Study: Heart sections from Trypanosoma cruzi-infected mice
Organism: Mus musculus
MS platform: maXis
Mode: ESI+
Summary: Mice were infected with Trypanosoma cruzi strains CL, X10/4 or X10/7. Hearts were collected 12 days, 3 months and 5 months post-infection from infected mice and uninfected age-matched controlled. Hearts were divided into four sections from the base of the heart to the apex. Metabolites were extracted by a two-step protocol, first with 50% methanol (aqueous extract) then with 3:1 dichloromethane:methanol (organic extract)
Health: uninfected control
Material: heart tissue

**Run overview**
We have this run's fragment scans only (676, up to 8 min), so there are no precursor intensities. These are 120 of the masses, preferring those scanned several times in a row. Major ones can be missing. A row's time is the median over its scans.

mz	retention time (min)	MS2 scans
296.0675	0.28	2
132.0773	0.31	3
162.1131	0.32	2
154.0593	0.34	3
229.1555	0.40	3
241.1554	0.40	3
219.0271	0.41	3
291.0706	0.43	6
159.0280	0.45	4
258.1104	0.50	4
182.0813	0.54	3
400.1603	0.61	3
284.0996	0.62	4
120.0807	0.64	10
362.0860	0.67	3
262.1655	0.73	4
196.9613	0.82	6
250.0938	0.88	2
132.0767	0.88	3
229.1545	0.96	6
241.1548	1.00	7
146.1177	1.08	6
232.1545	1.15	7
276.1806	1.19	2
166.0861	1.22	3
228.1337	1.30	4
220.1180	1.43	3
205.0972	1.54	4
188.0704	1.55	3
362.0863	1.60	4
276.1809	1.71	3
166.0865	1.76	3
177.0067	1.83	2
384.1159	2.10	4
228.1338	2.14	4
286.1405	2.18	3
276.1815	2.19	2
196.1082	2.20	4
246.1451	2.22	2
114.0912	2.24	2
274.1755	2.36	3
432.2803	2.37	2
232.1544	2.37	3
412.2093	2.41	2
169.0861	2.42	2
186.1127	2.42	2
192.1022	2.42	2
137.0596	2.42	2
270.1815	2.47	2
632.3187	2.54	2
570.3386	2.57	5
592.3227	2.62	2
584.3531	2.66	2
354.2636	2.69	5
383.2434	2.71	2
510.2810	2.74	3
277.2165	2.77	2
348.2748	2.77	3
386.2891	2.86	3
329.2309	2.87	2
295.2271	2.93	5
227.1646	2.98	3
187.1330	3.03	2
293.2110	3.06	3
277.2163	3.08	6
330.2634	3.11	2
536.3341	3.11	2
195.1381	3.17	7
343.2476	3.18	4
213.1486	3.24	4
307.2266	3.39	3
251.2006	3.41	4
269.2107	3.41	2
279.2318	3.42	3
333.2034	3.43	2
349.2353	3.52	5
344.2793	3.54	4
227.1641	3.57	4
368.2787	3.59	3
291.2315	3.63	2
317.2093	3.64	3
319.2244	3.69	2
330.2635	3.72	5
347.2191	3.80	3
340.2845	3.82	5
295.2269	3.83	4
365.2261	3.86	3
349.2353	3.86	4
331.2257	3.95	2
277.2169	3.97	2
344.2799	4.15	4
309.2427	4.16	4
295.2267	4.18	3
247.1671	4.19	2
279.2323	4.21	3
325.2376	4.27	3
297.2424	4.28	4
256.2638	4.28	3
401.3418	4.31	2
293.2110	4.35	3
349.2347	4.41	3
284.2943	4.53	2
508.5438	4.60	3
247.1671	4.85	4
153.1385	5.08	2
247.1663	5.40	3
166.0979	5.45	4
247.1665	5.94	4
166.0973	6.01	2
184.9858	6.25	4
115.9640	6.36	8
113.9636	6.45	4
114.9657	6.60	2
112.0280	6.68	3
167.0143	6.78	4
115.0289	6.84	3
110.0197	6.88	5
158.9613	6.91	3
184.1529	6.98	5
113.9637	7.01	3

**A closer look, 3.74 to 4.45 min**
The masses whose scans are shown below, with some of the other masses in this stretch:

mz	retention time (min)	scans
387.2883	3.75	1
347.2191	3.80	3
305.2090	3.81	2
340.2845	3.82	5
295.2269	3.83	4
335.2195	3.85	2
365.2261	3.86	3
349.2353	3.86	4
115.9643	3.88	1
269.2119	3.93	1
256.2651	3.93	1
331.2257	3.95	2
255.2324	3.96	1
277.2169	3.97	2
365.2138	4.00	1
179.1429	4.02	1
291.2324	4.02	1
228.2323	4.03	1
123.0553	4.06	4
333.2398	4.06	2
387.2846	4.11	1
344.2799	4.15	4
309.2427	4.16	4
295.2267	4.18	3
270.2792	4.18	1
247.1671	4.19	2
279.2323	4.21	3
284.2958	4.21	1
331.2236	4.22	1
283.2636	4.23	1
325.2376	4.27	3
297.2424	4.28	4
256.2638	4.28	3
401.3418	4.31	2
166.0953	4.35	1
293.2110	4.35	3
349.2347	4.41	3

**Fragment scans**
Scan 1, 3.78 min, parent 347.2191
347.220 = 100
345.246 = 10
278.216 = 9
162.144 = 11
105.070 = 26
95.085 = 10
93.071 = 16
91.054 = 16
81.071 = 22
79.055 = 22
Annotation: Composition C21H31O4+; not identified further. This scan alone may not settle the call.

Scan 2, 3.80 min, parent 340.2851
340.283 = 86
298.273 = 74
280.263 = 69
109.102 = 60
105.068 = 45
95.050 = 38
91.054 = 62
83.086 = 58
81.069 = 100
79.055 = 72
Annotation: C20H38NO3+; most likely C20H37NO3 as [M+H]+. No structure assigned.
Annotated peaks: m/z 79.055 C6H7+; m/z 81.069 C6H9+; m/z 83.086 C6H11+; m/z 91.054 C7H7+; m/z 95.050 C6H7O+; m/z 109.102 C8H13+; m/z 280.263 C18H34NO+ (loss of C2H4O2); m/z 298.273 C18H36NO2+ (loss of C2H2O); m/z 340.283 C20H38NO3+ (precursor)

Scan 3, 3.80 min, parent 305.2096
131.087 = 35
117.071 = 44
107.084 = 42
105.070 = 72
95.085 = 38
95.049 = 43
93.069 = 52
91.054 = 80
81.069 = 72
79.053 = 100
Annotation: Tentative composition C19H29O3+. This scan alone may not settle the call.
Annotated peaks: m/z 79.053 C6H7+; m/z 81.069 C6H9+; m/z 91.054 C7H7+; m/z 93.069 C7H9+; m/z 95.049 C6H7O+; m/z 95.085 C7H11+; m/z 105.070 C8H9+; m/z 107.084 C8H11+ (loss of C11H18O3); m/z 117.071 C9H9+ (loss of C10H20O3); m/z 131.087 C10H11+ (loss of C9H18O3)

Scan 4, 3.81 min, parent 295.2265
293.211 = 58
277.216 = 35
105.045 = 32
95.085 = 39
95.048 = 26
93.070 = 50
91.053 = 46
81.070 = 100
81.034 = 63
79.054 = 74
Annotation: C18H31O3+; most likely C18H30O3 as [M+H]+. No structure assigned.
Annotated peaks: m/z 79.054 C6H7+; m/z 81.034 C5H5O+; m/z 81.070 C6H9+; m/z 91.053 C7H7+; m/z 93.070 C7H9+; m/z 95.048 C6H7O+; m/z 95.085 C7H11+; m/z 277.216 C18H29O2+ (loss of H2O)
Chance of each structure for C18H30O3 [M+H]+: 8-(5-hexylfuran-2-yl)octanoic acid, CCCCCCc1ccc(CCCCCCCC(=O)O)o1: 7%; colneleic acid, CCCCCC=CC=COC=CCCCCCCC(=O)O: 3%; none of these: 90%

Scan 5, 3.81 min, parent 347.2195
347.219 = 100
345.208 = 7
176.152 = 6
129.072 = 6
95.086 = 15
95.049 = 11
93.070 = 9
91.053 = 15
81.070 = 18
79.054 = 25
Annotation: Composition C21H31O4+; not identified further. This scan alone may not settle the call.
Annotated peaks: m/z 79.054 C6H7+; m/z 81.070 C6H9+; m/z 91.053 C7H7+; m/z 93.070 C7H9+; m/z 95.049 C6H7O+; m/z 95.086 C7H11+; m/z 347.219 C21H31O4+ (precursor)

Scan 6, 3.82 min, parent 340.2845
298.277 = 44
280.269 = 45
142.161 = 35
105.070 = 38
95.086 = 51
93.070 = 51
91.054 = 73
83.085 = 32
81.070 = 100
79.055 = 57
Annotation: C20H38NO3+; most likely C20H37NO3 as [M+H]+. No structure assigned.
Annotated peaks: m/z 79.055 C6H7+; m/z 81.070 C6H9+; m/z 83.085 C6H11+; m/z 91.054 C7H7+; m/z 93.070 C7H9+; m/z 95.086 C7H11+; m/z 105.070 C8H9+; m/z 142.161 C9H20N+ (loss of C11H18O3); m/z 298.277 C18H36NO2+ (loss of C2H2O)

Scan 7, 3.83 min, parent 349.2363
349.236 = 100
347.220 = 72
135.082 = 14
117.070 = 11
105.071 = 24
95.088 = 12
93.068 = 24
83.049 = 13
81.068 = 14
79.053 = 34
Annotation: Tentative composition C21H33O4+.

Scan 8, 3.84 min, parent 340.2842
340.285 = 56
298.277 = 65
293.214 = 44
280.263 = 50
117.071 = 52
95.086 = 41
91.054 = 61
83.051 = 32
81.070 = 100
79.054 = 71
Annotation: Tentative composition C20H38NO3+.
Annotated peaks: m/z 79.054 C6H7+; m/z 81.070 C6H9+; m/z 91.054 C7H7+; m/z 95.086 C7H11+; m/z 117.071 C9H9+; m/z 280.263 C18H34NO+ (loss of C2H4O2); m/z 298.277 C18H36NO2+ (loss of C2H2O); m/z 340.285 C20H38NO3+ (precursor)

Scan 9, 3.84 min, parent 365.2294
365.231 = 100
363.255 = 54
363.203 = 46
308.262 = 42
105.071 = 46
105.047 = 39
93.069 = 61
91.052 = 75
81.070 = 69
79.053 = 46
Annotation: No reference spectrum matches. Formula: undetermined. Fragments with one fitting formula: 81.070 C6H9+.

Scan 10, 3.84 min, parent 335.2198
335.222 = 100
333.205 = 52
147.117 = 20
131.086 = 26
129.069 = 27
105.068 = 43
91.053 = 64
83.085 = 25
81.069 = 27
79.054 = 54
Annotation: Tentative composition C18H32NaO4+. This ion alone may not settle the call.
Annotated peaks: m/z 79.054 C6H7+; m/z 83.085 C6H11+; m/z 129.069 C10H9+; m/z 131.086 C10H11+; m/z 147.117 C11H15+; m/z 335.222 C18H32NaO4+ (precursor)

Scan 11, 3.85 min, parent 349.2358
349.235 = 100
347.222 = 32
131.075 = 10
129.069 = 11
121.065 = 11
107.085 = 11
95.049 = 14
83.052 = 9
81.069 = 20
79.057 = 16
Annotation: Tentative composition C21H33O4+.

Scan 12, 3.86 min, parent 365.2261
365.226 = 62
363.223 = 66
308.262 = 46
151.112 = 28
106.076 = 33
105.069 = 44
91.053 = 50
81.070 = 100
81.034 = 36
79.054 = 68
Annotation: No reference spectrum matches. Formula: undetermined. Fragments with one fitting formula: 81.070 C6H9+.

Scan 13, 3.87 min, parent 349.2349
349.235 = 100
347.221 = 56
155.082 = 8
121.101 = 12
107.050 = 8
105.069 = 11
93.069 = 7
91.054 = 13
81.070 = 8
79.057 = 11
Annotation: Tentative composition C21H33O4+. This scan alone may not settle the call.

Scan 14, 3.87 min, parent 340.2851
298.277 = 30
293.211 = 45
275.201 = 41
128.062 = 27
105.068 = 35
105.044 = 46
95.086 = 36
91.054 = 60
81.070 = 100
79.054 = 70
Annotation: Tentative composition C20H38NO3+.
Annotated peaks: m/z 79.054 C6H7+; m/z 81.070 C6H9+; m/z 91.054 C7H7+; m/z 95.086 C7H11+; m/z 298.277 C18H36NO2+ (loss of C2H2O)

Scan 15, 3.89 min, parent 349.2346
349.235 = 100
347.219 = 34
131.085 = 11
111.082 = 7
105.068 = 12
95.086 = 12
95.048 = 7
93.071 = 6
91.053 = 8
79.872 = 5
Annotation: Tentative composition C21H33O4+. This scan alone may not settle the call.
Annotated peaks: m/z 91.053 C7H7+; m/z 93.071 C7H9+; m/z 95.048 C6H7O+; m/z 95.086 C7H11+; m/z 105.068 C8H9+; m/z 111.082 C7H11O+; m/z 131.085 C10H11+; m/z 349.235 C21H33O4+ (precursor)

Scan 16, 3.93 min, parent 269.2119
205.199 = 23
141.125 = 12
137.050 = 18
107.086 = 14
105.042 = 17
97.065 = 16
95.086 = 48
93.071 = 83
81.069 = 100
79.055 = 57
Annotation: Tentative composition C16H29O3+.
Annotated peaks: m/z 79.055 C6H7+ (loss of C10H22O3); m/z 81.069 C6H9+ (loss of C10H20O3); m/z 93.071 C7H9+ (loss of C9H20O3); m/z 95.086 C7H11+ (loss of C9H18O3); m/z 97.065 C6H9O+ (loss of C10H20O2); m/z 107.086 C8H11+ (loss of C8H18O3)

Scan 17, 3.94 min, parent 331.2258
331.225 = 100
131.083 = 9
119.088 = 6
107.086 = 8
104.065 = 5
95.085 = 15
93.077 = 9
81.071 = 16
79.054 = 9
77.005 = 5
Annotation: Tentative composition C21H31O3+.

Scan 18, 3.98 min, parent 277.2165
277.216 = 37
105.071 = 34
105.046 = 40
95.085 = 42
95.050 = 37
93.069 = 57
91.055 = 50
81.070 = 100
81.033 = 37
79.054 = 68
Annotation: Composition C18H29O2+; not identified further.
Annotated peaks: m/z 79.054 C6H7+ (loss of C12H22O2); m/z 81.033 C5H5O+ (loss of C13H24O); m/z 81.070 C6H9+ (loss of C12H20O2); m/z 91.055 C7H7+ (loss of C11H22O2); m/z 93.069 C7H9+ (loss of C11H20O2); m/z 95.050 C6H7O+ (loss of C12H22O); m/z 95.085 C7H11+ (loss of C11H18O2); m/z 105.071 C8H9+ (loss of C10H20O2); m/z 277.216 C18H29O2+ (precursor)

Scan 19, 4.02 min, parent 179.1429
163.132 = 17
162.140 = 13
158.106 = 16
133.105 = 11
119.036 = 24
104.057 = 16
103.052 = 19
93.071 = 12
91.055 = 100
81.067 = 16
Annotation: C12H19O+; most likely C12H18O as [M+H]+. No structure assigned.
Annotated peaks: m/z 91.055 C7H7+ (loss of C5H12O); m/z 93.071 C7H9+ (loss of C5H10O)
Chance of each structure for C12H18O [M+H]+: (2-methoxy-3-methylbutyl)benzene, COC(Cc1ccccc1)C(C)C: 11%; none of these: 89%

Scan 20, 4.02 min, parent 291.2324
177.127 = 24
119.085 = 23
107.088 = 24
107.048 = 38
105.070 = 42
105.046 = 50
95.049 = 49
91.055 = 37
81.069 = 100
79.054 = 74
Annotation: Composition C19H31O2+; not identified further.
Annotated peaks: m/z 79.054 C6H7+; m/z 81.069 C6H9+; m/z 91.055 C7H7+; m/z 95.049 C6H7O+ (loss of C13H24O); m/z 105.070 C8H9+ (loss of C11H22O2); m/z 107.048 C7H7O+ (loss of C12H24O); m/z 119.085 C9H11+ (loss of C10H20O2); m/z 177.127 C12H17O+ (loss of C7H14O)
Chance of each structure for C19H30O2 [M+H]+: androst-5-en-3beta,17beta-diol, CC12CCC(O)CC1=CCC1C2CCC2(C)C(O)CCC12: 10%; 4-Androstenediol, CC12CCC(O)C=C1CCC1C2CCC2(C)C(O)CCC12: 4%; none of these: 86%

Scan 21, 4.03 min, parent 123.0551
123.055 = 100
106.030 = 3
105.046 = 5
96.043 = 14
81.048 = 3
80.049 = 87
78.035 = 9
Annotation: [M+H]+ of C6H6N2O, probably Nicotinamide, NC(=O)c1cccnc1. Class: Pyridines and derivatives.
Annotated peaks: m/z 78.035 C5H4N+ (loss of CH3NO); m/z 80.049 C5H6N+ (loss of HNCO); m/z 96.043 C5H6NO+ (loss of HCN); m/z 105.046 C6H5N2+ (loss of H2O); m/z 123.055 C6H7N2O+ (precursor)
Chance of each structure for C6H6N2O [M+H]+: Nicotinamide, NC(=O)c1cccnc1: 90%; none of these: 10%

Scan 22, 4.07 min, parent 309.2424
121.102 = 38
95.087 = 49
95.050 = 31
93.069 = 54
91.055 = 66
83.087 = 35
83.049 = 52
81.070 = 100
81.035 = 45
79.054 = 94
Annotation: Composition C19H33O3+; not identified further. Class: Fatty Acyls.
Annotated peaks: m/z 79.054 C6H7+; m/z 81.035 C5H5O+; m/z 81.070 C6H9+; m/z 83.049 C5H7O+; m/z 83.087 C6H11+; m/z 91.055 C7H7+; m/z 93.069 C7H9+; m/z 95.050 C6H7O+; m/z 95.087 C7H11+; m/z 121.102 C9H13+ (loss of C10H20O3)

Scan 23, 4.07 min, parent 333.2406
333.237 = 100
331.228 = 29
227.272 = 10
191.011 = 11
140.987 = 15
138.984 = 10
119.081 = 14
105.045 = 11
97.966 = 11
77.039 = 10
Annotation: Composition C19H34NaO3+; not identified further. This ion alone may not settle the call.

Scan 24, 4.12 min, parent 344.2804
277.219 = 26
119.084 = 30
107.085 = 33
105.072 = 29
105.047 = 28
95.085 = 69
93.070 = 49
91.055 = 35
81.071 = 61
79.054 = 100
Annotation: C19H38NO4+; most likely C19H34O4 as [M+NH4]+. No structure assigned.
Annotated peaks: m/z 79.054 C6H7+; m/z 81.071 C6H9+; m/z 91.055 C7H7+; m/z 93.070 C7H9+; m/z 95.085 C7H11+; m/z 107.085 C8H11+; m/z 119.084 C9H11+; m/z 277.219 C18H29O2+

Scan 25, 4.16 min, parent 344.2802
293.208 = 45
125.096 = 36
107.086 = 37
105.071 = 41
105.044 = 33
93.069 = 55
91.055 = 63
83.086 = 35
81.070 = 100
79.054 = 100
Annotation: C19H38NO4+; most likely C19H34O4 as [M+NH4]+. No structure assigned.
Annotated peaks: m/z 79.054 C6H7+; m/z 81.070 C6H9+; m/z 83.086 C6H11+; m/z 91.055 C7H7+; m/z 93.069 C7H9+; m/z 105.071 C8H9+; m/z 107.086 C8H11+; m/z 125.096 C8H13O+

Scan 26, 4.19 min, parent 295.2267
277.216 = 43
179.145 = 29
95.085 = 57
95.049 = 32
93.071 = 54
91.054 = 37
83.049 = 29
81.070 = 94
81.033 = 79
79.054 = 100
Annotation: Composition C18H31O3+; not identified further. This scan alone may not settle the call.
Annotated peaks: m/z 79.054 C6H7+; m/z 81.033 C5H5O+; m/z 81.070 C6H9+; m/z 83.049 C5H7O+; m/z 91.054 C7H7+; m/z 93.071 C7H9+; m/z 95.049 C6H7O+; m/z 95.085 C7H11+; m/z 179.145 C12H19O+ (loss of C6H12O2); m/z 277.216 C18H29O2+ (loss of H2O)

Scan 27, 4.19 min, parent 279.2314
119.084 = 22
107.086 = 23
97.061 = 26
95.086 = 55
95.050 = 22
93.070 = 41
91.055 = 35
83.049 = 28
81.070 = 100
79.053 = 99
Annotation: Composition C18H31O2+; not identified further.
Annotated peaks: m/z 79.053 C6H7+; m/z 81.070 C6H9+ (loss of C12H22O2); m/z 83.049 C5H7O+ (loss of C13H24O); m/z 91.055 C7H7+ (loss of C11H24O2); m/z 93.070 C7H9+ (loss of C11H22O2); m/z 95.050 C6H7O+ (loss of C12H24O); m/z 95.086 C7H11+ (loss of C11H20O2); m/z 107.086 C8H11+ (loss of C10H20O2)

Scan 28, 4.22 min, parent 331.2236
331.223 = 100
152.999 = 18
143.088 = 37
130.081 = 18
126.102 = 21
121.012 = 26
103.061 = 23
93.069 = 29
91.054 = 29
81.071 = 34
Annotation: Composition C19H32NaO3+; not identified further. This ion alone may not settle the call.

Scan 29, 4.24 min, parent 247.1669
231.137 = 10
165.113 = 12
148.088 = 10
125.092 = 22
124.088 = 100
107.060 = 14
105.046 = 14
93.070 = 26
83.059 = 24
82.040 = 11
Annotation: Tentative composition C12H19N6+.
Annotated peaks: m/z 82.040 C3H4N3+ (loss of C9H15N3); m/z 83.059 C4H7N2+ (loss of C8H12N4); m/z 93.070 C7H9+ (loss of C5H10N6); m/z 105.046 C6H5N2+ (loss of C6H14N4); m/z 107.060 C6H7N2+ (loss of C6H12N4); m/z 124.088 C6H10N3+ (loss of C6H9N3); m/z 148.088 C8H10N3+ (loss of C4H9N3); m/z 165.113 C8H13N4+ (loss of C4H6N2); m/z 231.137 C11H15N6+ (loss of CH4)

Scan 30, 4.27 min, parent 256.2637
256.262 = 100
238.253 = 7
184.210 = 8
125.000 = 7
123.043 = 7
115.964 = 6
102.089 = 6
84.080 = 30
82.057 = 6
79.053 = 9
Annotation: Tentative composition C16H34NO+.

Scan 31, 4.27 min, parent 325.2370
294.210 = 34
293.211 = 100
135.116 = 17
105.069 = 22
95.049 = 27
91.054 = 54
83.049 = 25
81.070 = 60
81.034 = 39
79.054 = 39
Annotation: C19H33O4+; most likely C19H32O4 as [M+H]+. No structure assigned.
Annotated peaks: m/z 79.054 C6H7+; m/z 81.034 C5H5O+; m/z 81.070 C6H9+; m/z 83.049 C5H7O+; m/z 91.054 C7H7+; m/z 95.049 C6H7O+; m/z 105.069 C8H9+; m/z 135.116 C10H15+ (loss of C9H18O4); m/z 293.211 C18H29O3+ (loss of CH4O)

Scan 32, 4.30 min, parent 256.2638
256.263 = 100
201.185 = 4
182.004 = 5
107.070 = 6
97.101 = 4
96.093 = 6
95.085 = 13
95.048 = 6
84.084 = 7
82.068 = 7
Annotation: Tentative composition C16H34NO+.

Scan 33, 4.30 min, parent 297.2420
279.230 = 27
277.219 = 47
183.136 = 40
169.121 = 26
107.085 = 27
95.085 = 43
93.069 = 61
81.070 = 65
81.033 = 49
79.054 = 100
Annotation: Composition C18H33O3+; not identified further.
Annotated peaks: m/z 79.054 C6H7+; m/z 81.033 C5H5O+; m/z 81.070 C6H9+; m/z 93.069 C7H9+; m/z 95.085 C7H11+; m/z 107.085 C8H11+ (loss of C10H22O3); m/z 169.121 C10H17O2+ (loss of C8H16O); m/z 279.230 C18H31O2+ (loss of H2O)

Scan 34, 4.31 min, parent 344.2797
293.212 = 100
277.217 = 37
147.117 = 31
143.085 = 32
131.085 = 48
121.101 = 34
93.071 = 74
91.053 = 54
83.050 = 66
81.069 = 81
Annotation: Composition C19H38NO4+; not identified further. This scan alone may not settle the call. Much of the strong signal is not assigned to this ion.

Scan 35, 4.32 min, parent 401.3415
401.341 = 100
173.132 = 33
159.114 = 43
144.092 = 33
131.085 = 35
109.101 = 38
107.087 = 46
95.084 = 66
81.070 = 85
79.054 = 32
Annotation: C27H45O2+; most likely C27H44O2 as [M+H]+. No structure assigned.
Annotated peaks: m/z 79.054 C6H7+; m/z 81.070 C6H9+; m/z 95.084 C7H11+; m/z 107.087 C8H11+; m/z 109.101 C8H13+; m/z 131.085 C10H11+; m/z 173.132 C13H17+; m/z 401.341 C27H45O2+ (precursor)
Chance of each structure for C27H44O2 [M+H]+: 7-Oxocholesterol, CC(C)CCCC(C)C1CCC2C3C(=O)C=C4CC(O)CCC4(C)C3CCC12C: 17%; CC(C)CCCC(C)C1CCC2C3C(C=O)=C4CC(O)CCC4(C)C3CCC12C: 9%; CCC(CCC(C)C1CCC2C1CCC1C3CCC(O)CC3=CC(=O)C12)C(C)C: 8%; alfacalcidol, C=C1C(=CC=C2CCCC3(C)C2CCC3C(C)CCCC(C)C)CC(O)CC1O: 8%; CC(C)CCCC(C)C1C=CC2C3CC=C4C(O)CCC(O)C4(C)C3CCC12C (in silico): 3%; none of these: 55%

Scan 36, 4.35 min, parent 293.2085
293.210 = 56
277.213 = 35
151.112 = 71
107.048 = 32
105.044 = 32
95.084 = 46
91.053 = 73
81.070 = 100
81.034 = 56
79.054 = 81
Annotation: Tentative composition C18H29O3+.
Annotated peaks: m/z 79.054 C6H7+; m/z 81.034 C5H5O+; m/z 81.070 C6H9+; m/z 91.053 C7H7+; m/z 95.084 C7H11+ (loss of C11H18O3); m/z 107.048 C7H7O+ (loss of C11H22O2); m/z 151.112 C10H15O+ (loss of C8H14O2); m/z 293.210 C18H29O3+ (precursor)

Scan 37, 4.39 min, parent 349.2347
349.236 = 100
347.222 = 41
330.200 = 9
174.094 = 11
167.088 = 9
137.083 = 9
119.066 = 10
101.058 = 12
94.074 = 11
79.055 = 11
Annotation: Tentative composition C19H34NaO4+. This ion alone may not settle the call.

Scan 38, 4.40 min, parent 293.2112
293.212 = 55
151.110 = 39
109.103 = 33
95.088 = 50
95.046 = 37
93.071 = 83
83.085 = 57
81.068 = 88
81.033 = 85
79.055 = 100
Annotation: Composition C18H29O3+; not identified further.
Annotated peaks: m/z 79.055 C6H7+; m/z 81.033 C5H5O+; m/z 81.068 C6H9+; m/z 83.085 C6H11+; m/z 93.071 C7H9+; m/z 293.212 C18H29O3+ (precursor)

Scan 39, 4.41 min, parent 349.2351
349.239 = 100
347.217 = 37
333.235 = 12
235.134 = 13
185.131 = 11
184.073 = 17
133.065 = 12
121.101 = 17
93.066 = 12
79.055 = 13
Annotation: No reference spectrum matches. Formula: undetermined. Fragments with one fitting formula: 121.101 C9H13+, 79.055 C6H7+.

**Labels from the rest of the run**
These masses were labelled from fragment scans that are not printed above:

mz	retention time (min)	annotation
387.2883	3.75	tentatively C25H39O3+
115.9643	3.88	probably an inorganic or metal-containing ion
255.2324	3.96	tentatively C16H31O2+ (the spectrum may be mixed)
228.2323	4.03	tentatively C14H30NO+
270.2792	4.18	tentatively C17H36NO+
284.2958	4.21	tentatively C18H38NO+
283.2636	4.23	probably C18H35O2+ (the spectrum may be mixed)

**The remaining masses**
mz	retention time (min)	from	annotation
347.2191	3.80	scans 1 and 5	probably C21H31O4+
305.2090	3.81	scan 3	tentatively C19H29O3+
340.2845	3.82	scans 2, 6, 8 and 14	probably C20H37NO3 [M+H]+
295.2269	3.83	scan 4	probably C18H30O3 [M+H]+
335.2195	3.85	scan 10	tentatively C18H32NaO4+
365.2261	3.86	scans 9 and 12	unknown
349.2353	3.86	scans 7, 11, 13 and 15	tentatively C21H33O4+
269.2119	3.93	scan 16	tentatively C16H29O3+
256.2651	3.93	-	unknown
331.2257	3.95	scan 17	tentatively C21H31O3+
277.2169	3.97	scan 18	C18H29O2+
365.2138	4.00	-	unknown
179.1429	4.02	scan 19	probably C12H18O [M+H]+
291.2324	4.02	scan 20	C19H31O2+
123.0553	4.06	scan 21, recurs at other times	likely Nicotinamide, C6H6N2O [M+H]+ (perhaps background, or a peak's tail)
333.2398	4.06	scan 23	probably C19H34NaO3+
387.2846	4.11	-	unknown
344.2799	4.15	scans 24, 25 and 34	probably C19H34O4 [M+NH4]+
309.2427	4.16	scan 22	C19H33O3+
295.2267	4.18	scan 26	probably C18H31O3+
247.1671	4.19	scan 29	tentatively C12H19N6+
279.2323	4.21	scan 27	C18H31O2+
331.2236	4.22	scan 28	probably C19H32NaO3+
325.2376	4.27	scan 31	probably C19H32O4 [M+H]+
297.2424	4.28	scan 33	C18H33O3+
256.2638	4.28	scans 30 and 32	tentatively C16H34NO+
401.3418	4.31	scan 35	probably C27H44O2 [M+H]+
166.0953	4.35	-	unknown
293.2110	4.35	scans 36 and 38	tentatively C18H29O3+
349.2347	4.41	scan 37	tentatively C19H34NaO4+